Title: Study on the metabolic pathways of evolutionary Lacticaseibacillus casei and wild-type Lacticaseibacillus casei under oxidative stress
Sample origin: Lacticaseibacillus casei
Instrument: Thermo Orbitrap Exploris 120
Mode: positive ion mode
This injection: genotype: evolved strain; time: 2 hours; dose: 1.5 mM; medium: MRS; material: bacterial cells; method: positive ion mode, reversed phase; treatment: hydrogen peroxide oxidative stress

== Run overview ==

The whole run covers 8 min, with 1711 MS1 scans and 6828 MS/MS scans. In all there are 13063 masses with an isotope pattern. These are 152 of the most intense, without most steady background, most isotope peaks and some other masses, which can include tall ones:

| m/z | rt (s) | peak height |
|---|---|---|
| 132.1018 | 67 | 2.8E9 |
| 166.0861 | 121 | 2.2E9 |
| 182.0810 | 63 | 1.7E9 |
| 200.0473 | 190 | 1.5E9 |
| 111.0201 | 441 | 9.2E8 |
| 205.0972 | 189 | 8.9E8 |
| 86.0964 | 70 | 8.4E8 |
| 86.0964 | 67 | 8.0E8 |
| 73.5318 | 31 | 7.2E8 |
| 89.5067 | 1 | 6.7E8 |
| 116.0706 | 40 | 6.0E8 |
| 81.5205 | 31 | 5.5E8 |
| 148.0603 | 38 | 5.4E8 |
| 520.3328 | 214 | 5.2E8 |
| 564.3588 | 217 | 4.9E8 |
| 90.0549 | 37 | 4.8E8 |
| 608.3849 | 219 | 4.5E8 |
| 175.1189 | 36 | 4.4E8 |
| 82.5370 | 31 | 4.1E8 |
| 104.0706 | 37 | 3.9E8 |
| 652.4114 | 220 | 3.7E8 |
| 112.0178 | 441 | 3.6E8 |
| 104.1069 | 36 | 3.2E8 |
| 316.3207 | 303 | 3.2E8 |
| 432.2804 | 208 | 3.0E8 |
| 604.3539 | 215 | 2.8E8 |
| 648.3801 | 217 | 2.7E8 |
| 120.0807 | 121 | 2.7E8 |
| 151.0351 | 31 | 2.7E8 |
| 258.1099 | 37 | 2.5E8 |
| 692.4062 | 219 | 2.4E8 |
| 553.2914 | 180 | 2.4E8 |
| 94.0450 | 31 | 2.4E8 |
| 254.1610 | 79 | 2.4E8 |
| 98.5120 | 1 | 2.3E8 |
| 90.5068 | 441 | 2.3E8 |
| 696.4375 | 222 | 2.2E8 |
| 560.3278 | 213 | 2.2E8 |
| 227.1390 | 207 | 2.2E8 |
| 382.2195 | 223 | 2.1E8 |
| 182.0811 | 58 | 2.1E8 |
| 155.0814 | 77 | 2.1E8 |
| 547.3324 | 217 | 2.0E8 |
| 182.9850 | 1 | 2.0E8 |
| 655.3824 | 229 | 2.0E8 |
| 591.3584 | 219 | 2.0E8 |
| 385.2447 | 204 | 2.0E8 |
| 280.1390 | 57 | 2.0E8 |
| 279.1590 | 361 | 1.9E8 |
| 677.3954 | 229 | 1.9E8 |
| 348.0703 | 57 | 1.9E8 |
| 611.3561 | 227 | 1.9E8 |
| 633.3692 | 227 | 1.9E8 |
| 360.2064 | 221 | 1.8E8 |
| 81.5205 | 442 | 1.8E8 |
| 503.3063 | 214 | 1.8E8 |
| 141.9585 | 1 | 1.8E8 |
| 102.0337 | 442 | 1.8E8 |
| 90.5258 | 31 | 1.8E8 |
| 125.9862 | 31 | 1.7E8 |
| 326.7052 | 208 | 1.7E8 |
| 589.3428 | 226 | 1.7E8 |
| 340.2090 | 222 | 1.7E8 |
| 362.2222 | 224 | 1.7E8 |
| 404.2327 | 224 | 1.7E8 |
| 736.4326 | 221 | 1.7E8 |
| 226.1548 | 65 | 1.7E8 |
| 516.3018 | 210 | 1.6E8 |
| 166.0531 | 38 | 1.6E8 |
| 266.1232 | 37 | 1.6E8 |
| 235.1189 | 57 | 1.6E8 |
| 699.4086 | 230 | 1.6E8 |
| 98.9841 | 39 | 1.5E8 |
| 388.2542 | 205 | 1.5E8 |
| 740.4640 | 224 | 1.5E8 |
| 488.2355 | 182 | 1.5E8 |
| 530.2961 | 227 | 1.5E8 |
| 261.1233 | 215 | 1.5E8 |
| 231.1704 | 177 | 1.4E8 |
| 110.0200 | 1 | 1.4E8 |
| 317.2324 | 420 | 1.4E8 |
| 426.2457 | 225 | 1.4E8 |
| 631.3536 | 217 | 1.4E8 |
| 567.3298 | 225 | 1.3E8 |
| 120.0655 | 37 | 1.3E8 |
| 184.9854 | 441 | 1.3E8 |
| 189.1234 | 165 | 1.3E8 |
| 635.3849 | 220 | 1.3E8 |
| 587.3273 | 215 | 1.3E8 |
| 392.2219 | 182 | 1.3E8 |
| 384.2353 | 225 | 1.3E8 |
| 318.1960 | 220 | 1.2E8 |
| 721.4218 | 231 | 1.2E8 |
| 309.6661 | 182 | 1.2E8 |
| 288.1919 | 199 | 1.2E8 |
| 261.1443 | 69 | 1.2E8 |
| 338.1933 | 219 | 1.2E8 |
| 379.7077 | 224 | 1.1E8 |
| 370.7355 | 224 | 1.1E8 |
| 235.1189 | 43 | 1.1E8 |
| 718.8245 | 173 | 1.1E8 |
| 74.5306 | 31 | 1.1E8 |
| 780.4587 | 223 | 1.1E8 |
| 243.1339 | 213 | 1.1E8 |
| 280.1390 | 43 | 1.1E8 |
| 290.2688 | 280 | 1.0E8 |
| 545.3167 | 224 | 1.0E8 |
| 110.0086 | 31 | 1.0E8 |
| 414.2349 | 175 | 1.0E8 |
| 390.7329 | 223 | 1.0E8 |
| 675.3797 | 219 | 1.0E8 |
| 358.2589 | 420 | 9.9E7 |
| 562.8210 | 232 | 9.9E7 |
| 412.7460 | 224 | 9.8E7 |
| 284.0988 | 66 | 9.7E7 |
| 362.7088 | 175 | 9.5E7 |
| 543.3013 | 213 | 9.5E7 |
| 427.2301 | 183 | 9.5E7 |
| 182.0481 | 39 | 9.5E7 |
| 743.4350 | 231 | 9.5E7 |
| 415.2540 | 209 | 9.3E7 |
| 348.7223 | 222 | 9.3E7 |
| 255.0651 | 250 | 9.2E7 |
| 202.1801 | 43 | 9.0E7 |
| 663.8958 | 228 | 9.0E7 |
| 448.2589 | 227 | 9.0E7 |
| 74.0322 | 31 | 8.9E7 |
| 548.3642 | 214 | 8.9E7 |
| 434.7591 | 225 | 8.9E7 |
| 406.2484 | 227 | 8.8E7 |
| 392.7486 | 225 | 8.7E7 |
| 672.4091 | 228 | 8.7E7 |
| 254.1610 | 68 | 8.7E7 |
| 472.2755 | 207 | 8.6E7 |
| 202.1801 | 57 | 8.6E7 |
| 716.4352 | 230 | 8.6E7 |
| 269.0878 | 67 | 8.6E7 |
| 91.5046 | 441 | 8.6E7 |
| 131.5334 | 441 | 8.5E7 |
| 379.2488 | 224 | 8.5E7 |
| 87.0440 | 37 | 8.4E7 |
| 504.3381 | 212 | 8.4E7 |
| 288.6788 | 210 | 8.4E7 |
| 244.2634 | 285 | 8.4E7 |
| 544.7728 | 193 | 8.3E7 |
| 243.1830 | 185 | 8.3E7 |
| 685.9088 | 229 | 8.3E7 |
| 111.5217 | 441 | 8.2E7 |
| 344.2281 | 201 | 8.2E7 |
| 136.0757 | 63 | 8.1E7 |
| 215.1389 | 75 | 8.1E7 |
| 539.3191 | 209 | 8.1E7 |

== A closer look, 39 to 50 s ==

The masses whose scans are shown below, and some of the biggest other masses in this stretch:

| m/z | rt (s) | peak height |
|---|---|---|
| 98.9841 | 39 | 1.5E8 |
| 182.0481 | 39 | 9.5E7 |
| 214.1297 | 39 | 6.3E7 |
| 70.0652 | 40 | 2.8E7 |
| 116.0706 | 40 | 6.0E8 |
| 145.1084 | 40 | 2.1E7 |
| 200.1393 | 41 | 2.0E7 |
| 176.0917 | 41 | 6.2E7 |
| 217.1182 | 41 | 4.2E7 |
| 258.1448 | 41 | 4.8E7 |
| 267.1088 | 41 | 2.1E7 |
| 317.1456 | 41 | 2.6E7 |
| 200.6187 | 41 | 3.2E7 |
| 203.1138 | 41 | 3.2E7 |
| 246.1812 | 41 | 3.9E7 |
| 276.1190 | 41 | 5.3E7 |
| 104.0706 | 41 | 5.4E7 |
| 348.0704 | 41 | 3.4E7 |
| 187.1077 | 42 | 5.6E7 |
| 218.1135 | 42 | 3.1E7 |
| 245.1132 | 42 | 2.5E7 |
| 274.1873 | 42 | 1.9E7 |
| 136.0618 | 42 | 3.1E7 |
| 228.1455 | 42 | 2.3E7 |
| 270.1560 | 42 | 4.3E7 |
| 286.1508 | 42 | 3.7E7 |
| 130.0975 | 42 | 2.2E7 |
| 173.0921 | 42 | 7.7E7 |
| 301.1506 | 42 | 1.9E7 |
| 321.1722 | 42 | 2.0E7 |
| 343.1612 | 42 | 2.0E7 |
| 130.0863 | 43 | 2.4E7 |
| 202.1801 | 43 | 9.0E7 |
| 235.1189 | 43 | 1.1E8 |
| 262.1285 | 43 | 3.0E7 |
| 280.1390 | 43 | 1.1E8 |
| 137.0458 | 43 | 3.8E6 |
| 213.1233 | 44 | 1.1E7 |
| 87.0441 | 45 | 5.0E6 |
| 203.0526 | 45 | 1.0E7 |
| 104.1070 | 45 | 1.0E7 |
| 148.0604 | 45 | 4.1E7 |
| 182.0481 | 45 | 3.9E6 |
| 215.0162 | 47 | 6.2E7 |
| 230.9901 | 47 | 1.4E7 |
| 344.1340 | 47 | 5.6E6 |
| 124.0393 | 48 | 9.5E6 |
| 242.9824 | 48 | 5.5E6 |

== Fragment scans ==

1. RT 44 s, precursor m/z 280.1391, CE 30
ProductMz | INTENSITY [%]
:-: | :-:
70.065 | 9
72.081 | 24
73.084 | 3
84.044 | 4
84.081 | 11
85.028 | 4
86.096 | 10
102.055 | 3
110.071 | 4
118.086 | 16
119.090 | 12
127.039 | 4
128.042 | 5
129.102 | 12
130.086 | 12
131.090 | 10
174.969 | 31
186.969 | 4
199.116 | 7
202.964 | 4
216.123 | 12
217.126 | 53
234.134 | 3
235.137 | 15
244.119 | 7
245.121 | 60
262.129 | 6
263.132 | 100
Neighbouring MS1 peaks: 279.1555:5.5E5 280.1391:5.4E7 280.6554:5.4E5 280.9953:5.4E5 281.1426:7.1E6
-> Ion formula C11H22NO7+; adduct and structure open. Another ion of the same compound would help confirm this. Some main peaks are unassigned, so the spectrum may be mixed.

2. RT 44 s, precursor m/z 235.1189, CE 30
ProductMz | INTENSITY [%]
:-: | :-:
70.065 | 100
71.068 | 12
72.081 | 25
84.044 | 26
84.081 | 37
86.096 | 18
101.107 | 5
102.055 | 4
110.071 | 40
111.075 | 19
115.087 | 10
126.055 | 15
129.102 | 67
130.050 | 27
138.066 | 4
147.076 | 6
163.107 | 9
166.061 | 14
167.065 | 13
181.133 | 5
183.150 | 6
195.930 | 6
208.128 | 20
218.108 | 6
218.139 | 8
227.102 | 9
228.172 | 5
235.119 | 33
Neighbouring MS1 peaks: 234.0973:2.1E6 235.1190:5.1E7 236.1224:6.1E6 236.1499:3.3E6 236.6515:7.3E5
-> Tentatively Cyclo(his-pro), O=C1C(Cc2cnc[nH]2)N=C(O)C2CCCN12 (C11H14N4O2, [M+H]+). (p = 0.57).
Peaks:
  70.065: C4H8N+
  72.081: C4H10N+
  84.044: C4H6NO+
  84.081: C5H10N+
  86.096: C5H12N+
  102.055: C4H8NO2+
  110.071: C5H8N3+
  115.087: C5H11N2O+
  126.055: C6H8NO2+
  138.066: C6H8N3O+
  166.061: C7H8N3O2+
  235.119: precursor
Structure candidates, most likely first:
  Cyclo(his-pro), O=C1C(Cc2cnc[nH]2)N=C(O)C2CCCN12 as [M+H]+, p=0.57
  Pro-His, O=C(O)C(Cc1cnc[nH]1)NC(=O)C1CCCN1 as [M+H-H2O]+, p=0.05
  something else, p=0.38

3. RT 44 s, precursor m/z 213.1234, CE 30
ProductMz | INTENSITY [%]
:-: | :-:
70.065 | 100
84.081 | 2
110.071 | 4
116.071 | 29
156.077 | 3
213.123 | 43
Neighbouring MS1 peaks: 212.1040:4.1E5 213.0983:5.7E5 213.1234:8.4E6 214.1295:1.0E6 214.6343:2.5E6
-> [M+H]+ of C10H16N2O3; probably Pro-Pro, O=C(O)C1CCCN1C(=O)C1CCCN1 or a near isomer. (p = 0.74). Class: Carboxylic acids and derivatives.
Peaks:
  70.065: C4H8N+
  116.071: C5H10NO2+
  213.123: precursor

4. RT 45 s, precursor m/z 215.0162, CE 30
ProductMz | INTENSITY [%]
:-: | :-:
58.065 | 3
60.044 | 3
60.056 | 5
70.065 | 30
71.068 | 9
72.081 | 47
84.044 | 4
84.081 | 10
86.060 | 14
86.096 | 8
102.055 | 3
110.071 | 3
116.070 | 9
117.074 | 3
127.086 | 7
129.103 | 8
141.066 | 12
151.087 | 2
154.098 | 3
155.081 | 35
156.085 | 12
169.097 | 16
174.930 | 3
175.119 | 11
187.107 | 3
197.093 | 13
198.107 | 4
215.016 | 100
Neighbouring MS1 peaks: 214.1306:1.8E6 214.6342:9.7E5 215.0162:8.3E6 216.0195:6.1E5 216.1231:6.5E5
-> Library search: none. No confident formula.

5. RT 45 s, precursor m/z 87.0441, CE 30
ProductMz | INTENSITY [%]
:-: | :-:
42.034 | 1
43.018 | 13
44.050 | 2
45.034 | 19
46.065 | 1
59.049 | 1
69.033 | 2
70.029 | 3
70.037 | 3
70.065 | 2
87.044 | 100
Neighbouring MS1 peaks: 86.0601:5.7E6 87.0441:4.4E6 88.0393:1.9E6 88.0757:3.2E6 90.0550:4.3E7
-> Ion formula C4H7O2+; adduct and structure open. (p = 0.98).
Peaks:
  43.018: C2H3O+
  45.034: C2H5O+
  59.049: C3H7O+
  69.033: C4H5O+
  87.044: precursor
Structure candidates for C4H8O3 [M+H-H2O]+, most likely first:
  3-hydroxybutyric acid, CC(O)CC(=O)O, p=0.22
  something else, p=0.78

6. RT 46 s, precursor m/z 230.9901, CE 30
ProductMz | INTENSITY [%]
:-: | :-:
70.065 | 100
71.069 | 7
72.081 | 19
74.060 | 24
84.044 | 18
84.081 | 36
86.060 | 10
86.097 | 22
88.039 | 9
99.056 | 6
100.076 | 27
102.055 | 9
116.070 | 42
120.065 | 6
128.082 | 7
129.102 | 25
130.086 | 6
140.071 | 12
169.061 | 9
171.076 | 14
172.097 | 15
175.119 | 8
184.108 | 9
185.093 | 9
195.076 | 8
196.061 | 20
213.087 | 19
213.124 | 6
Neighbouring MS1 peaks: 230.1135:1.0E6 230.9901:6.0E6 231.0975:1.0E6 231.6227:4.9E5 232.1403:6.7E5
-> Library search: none. No confident formula.

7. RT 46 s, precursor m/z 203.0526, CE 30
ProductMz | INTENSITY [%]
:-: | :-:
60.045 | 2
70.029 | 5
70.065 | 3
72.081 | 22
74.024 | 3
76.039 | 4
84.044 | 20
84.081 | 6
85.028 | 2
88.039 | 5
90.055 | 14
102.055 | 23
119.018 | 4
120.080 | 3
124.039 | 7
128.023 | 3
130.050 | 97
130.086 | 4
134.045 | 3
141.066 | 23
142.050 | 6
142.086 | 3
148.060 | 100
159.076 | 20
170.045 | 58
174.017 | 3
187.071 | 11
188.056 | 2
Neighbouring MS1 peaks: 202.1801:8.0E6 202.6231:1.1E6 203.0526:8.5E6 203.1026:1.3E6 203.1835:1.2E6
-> Ion formula probably C6H12NaO6+. This scan alone may not settle the call. Some main peaks are unassigned, so the spectrum may be mixed.

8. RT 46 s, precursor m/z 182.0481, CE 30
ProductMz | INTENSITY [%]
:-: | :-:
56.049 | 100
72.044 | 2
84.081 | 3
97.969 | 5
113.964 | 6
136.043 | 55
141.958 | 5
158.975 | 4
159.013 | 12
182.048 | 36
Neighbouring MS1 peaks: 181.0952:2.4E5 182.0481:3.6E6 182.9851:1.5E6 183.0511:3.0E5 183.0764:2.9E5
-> Likely methionine sulfone, CS(=O)(=O)CCC(N)C(=O)O (C5H11NO4S, [M+H]+). (p = 0.73). Class: Carboxylic acids and derivatives.
Peaks:
  56.049: C3H6N+
  97.969: C3NOS+
  136.043: C4H10NO2S+
  182.048: precursor
Structure candidates for C5H11NO4S [M+H]+, most likely first:
  methionine sulfone, CS(=O)(=O)CCC(N)C(=O)O, p=0.73
  something else, p=0.27

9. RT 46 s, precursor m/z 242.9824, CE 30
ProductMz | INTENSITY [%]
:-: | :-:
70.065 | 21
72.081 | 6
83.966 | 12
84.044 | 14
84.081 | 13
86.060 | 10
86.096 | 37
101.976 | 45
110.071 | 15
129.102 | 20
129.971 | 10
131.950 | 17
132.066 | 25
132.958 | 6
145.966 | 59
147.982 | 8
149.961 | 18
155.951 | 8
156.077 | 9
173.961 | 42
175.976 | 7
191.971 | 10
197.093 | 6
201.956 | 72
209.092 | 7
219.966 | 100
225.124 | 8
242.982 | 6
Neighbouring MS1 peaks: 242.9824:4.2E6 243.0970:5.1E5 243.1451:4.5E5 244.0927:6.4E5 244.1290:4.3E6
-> Reads as metal adduct ion. (p = 0.65)

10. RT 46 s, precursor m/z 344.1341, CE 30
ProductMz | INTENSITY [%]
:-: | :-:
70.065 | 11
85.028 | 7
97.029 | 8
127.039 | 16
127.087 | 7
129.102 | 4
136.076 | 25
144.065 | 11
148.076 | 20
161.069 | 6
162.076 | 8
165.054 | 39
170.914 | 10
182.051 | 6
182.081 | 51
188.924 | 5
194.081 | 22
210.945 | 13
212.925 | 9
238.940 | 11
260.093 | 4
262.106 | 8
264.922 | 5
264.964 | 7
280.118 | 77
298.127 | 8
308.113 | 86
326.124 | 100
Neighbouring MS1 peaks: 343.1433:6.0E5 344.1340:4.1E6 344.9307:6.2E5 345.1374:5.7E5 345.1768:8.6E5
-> [M+H]+ of C15H21NO8; probably N-Fructosyl tyrosine, O=C(O)C(Cc1ccc(O)cc1)NCC1(O)OC(CO)C(O)C1O or a near isomer. (p = 0.85). Class: Carboxylic acids and derivatives.
Peaks:
  70.065: C4H8N+
  85.028: C4H5O2+
  97.029: C5H5O2+
  127.039: C6H7O3+
  136.076: C8H10NO+
  144.065: C6H10NO3+
  148.076: C9H10NO+
  162.076: C6H12NO4+
  165.054: C9H9O3+
  182.081: C9H12NO3+
  194.081: C10H12NO3+
  280.118: C14H18NO5+
  308.113: C15H18NO6+
  326.124: C15H20NO7+
Structure candidates for C15H21NO8 [M+H]+, most likely first:
  N-Fructosyl tyrosine, O=C(O)C(Cc1ccc(O)cc1)NCC1(O)OC(CO)C(O)C1O, p=0.26
  N-(1-deoxy-fructopyranos-1-yl)-tyrosine betaine, O=C(O)C(Cc1ccc(O)cc1)NCC1(O)OCC(O)C(O)C1O, p=0.15
  O=C(O)C(Cc1ccc(O)cc1)NCC(=O)C(O)C(O)C(O)CO, p=0.03
  something else, p=0.56

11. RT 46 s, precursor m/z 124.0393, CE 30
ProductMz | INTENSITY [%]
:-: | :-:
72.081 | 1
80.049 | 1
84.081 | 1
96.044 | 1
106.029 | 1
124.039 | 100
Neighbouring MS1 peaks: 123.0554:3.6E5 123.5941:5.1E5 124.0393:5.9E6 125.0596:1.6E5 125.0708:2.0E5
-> Ion formula C6H6NO2+; adduct and structure open.

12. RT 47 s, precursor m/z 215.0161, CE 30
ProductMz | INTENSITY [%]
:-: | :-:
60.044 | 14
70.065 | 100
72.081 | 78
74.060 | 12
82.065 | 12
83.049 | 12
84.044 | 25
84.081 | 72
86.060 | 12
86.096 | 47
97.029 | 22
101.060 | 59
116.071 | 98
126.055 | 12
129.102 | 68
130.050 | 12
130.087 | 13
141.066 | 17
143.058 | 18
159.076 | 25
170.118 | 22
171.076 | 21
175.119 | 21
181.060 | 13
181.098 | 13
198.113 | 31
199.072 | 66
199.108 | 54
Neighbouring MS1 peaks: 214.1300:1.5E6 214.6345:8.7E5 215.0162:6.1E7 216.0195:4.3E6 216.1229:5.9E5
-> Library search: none. No confident formula.

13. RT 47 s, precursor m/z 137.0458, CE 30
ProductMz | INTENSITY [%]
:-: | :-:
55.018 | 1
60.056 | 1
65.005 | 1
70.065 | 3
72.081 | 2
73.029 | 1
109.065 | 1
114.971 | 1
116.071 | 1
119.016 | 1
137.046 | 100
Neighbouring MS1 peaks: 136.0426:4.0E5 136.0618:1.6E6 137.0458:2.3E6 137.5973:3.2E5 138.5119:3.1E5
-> Ion formula probably C4H10NO2S+. What was isolated is the M+1 isotope of that ion. (p = 0.55)

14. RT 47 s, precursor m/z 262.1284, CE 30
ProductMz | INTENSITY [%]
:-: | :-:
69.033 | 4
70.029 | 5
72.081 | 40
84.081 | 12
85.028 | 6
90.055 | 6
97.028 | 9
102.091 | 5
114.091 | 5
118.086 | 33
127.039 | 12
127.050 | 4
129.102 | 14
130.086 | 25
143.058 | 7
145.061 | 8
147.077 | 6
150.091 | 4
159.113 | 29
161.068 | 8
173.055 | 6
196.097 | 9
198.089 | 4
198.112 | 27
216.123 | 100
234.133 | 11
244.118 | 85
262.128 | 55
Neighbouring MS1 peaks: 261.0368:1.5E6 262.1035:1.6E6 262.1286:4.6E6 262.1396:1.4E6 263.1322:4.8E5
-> Ion formula C11H20NO6+; adduct and structure open. (p = 0.98). Class: Carboxylic acids and derivatives. This scan alone may not settle the call.
Peaks:
  69.033: C4H5O+
  70.029: C3H4NO+
  72.081: C4H10N+
  84.081: C5H10N+
  85.028: C4H5O2+
  90.055: C3H8NO2+
  97.028: C5H5O2+
  102.091: C5H12NO+
  114.091: C6H12NO+
  118.086: C5H12NO2+
  127.039: C6H7O3+
  130.086: C6H12NO2+
  196.097: C10H14NO3+
  198.112: C10H16NO3+
  216.123: C10H18NO4+
  234.133: C10H20NO5+
  244.118: C11H18NO5+
  262.128: precursor

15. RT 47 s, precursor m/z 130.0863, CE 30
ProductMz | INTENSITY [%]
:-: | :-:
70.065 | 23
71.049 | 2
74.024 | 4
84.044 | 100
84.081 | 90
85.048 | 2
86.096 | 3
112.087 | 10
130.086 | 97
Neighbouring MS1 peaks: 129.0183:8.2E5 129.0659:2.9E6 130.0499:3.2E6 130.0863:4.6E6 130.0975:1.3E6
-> Elutes with scan 1, whose fragments include this mass, so it may be a piece broken off in the ion source. Going by this scan only: Tentatively Pipecolic acid, O=C(O)C1CCCCN1 (C6H11NO2, [M+H]+). (p = 0.69) Class: Carboxylic acids and derivatives. The spectrum may be mixed.
Peaks:
  70.065: C4H8N+
  74.024: C2H4NO2+
  84.044: C4H6NO+
  84.081: C5H10N+
  130.086: precursor
Structure candidates for C6H11NO2 [M+H]+, most likely first:
  Pipecolic acid, O=C(O)C1CCCCN1, p=0.69
  something else, p=0.31

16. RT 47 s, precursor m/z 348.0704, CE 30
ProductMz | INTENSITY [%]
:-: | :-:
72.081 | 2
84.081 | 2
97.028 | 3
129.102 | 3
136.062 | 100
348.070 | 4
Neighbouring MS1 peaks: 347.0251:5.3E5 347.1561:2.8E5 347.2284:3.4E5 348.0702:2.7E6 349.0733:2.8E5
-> Likely adenosine 5'-monophosphate, Nc1ncnc2c1ncn2C1OC(COP(=O)(O)O)C(O)C1O (C10H14N5O7P, [M+H]+). (p = 0.78). Class: Purine nucleotides.
Peaks:
  136.062: C5H6N5+ protonated adenine
  348.070: precursor
Structure candidates for C10H14N5O7P [M+H]+, most likely first:
  adenosine 5'-monophosphate, Nc1ncnc2c1ncn2C1OC(COP(=O)(O)O)C(O)C1O, p=0.78
  2'-Adenylic acid, Nc1ncnc2c1ncn2C1OC(CO)C(O)C1OP(=O)(O)O, p=0.05
  3'-AMP, Nc1ncnc2c1ncn2C1OC(CO)C(OP(=O)(O)O)C1O, p=0.04
  7-(5-O-phosphono-ribofuranosyl)-7H-purin-2-amine, N=c1nc2ncn(C3OC(COP(=O)(O)O)C(O)C3O)c2c[nH]1, p=0.03
  something else, p=0.10

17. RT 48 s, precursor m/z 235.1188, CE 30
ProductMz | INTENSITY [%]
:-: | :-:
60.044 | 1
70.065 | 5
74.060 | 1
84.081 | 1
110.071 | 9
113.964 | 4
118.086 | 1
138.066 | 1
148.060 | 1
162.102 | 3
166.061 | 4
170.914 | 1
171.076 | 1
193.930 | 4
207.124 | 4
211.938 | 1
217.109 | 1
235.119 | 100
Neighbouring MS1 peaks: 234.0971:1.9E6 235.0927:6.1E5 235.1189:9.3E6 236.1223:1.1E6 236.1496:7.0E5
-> Likely Cyclo(his-pro), O=C1C(Cc2cnc[nH]2)N=C(O)C2CCCN12 (C11H14N4O2, [M+H]+). (p = 0.75). Class: Carboxylic acids and derivatives.
Peaks:
  60.044: C2H6NO+
  70.065: C4H8N+ pyrrolinium (proline/pyrrolidine immonium)
  74.060: C3H8NO+
  84.081: C5H10N+
  110.071: C5H8N3+ histidine immonium
  118.086: C5H12NO2+
  138.066: C6H8N3O+
  162.102: C9H12N3+
  166.061: C7H8N3O2+
  207.124: C10H15N4O+
  217.109: C11H13N4O+
  235.119: precursor
Structure candidates, most likely first:
  Cyclo(his-pro), O=C1C(Cc2cnc[nH]2)N=C(O)C2CCCN12 as [M+H]+, p=0.75
  Pro-His, O=C(O)C(Cc1cnc[nH]1)NC(=O)C1CCCN1 as [M+H-H2O]+, p=0.06
  something else, p=0.19

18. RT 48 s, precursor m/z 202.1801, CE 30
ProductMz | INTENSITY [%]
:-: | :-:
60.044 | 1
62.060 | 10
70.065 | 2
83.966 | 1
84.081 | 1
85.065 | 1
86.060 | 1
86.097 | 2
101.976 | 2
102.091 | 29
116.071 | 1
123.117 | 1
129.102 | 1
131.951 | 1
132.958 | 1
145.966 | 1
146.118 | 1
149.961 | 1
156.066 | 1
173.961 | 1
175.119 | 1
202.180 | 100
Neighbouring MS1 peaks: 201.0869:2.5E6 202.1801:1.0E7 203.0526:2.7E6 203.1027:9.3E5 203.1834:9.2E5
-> Likely 4-Hydroxy-1-(2-hydroxyethyl)-2,2,6,6-tetramethylpiperidine, CC1(C)CC(O)CC(C)(C)N1CCO (C11H23NO2, [M+H]+). (p = 0.76). Class: Piperidines.
Peaks:
  62.060: C2H8NO+
  70.065: C4H8N+
  84.081: C5H10N+ tetrahydropyridinium (piperidine type)
  85.065: C5H9O+
  86.097: C5H12N+
  102.091: C5H12NO+
  123.117: C9H15+
  146.118: C7H16NO2+
  202.180: precursor
Structure candidates for C11H23NO2 [M+H]+, most likely first:
  4-Hydroxy-1-(2-hydroxyethyl)-2,2,6,6-tetramethylpiperidine, CC1(C)CC(O)CC(C)(C)N1CCO, p=0.76
  1-(2-hydroxyethyl)-2,2,5,6-tetramethylpiperidin-4-ol, CC1C(O)CC(C)(C)N(CCO)C1C, p=0.04
  1-(2-hydroxyethyl)-2,2,5,5-tetramethylpiperidin-4-ol, CC1(C)CN(CCO)C(C)(C)CC1O, p=0.04
  something else, p=0.16

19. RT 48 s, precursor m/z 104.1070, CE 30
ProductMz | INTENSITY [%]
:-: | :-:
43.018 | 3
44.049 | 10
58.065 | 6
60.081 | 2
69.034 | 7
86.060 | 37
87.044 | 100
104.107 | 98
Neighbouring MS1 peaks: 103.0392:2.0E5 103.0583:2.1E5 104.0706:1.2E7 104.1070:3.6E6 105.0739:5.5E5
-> Ion formula C5H14NO+; adduct and structure open. Possibly formed in the source. The spectrum may be mixed.

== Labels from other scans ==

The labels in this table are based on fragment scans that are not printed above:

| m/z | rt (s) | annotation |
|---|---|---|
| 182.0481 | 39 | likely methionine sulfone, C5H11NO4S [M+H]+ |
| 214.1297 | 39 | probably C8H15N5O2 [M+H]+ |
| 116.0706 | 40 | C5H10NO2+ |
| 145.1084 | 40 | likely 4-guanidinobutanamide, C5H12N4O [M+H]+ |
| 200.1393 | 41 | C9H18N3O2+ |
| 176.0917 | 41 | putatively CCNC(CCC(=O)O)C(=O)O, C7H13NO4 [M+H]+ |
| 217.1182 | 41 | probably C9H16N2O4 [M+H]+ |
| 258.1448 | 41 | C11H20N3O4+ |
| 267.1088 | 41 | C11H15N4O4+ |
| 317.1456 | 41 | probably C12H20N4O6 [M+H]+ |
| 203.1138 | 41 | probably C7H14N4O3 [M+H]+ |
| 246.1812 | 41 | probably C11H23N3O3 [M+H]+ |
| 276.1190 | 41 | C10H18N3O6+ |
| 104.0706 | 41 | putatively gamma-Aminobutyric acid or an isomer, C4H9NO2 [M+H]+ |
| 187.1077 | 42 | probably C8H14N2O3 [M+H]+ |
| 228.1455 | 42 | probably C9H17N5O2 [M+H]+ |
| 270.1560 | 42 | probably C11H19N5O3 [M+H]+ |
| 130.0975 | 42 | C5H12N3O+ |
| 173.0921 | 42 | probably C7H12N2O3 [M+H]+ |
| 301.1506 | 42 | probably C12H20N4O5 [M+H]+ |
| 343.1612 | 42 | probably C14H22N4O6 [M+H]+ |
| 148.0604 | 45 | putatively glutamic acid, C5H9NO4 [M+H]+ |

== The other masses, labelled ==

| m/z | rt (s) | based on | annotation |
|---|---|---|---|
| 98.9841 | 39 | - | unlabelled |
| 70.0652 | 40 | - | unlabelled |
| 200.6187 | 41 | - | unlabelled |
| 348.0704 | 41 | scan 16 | likely adenosine 5'-monophosphate, C10H14N5O7P [M+H]+ |
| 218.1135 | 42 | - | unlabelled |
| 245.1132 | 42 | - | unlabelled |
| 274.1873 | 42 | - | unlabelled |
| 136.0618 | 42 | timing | probably an in-source fragment of the molecule that gives 348.0704 (likely adenosine 5'-monophosphate) |
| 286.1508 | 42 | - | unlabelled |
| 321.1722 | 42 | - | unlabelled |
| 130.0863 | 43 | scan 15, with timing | tentatively Pipecolic acid, C6H11NO2 [M+H]+ (the spectrum may be mixed), though it may just be an in-source fragment of the molecule that gives 280.1390 (C11H22NO7+) |
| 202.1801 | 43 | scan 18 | likely 4-Hydroxy-1-(2-hydroxyethyl)-2,2,6,6-tetramethylpiperidine, C11H23NO2 [M+H]+, usually a lab contaminant |
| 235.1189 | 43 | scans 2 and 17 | likely Cyclo(his-pro), C11H14N4O2 [M+H]+ |
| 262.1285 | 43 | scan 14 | probably C11H20NO6+ |
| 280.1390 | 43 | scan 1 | probably C11H22NO7+ (the spectrum may be mixed) |
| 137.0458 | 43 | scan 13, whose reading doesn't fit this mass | unlabelled |
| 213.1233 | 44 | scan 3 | likely Pro-Pro or an isomer, C10H16N2O3 [M+H]+ |
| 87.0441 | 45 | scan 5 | C4H7O2+ |
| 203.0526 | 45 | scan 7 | tentatively C6H12NaO6+ (the spectrum may be mixed) |
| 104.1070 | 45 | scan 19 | probably C5H14NO+ (the spectrum may be mixed) |
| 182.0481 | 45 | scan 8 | likely methionine sulfone, C5H11NO4S [M+H]+ |
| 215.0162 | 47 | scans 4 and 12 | unlabelled |
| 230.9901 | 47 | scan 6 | unlabelled |
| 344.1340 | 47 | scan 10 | likely N-Fructosyl tyrosine or an isomer, C15H21NO8 [M+H]+ |
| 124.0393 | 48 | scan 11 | probably C6H6NO2+ |
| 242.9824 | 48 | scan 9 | probably a metal adduct ion |

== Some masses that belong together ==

- At 41 s, 2 masses probably come from one molecule, likely adenosine 5'-monophosphate (C10H14N5O7P): 348.0704 [M+H]+ and 136.0618 fragment.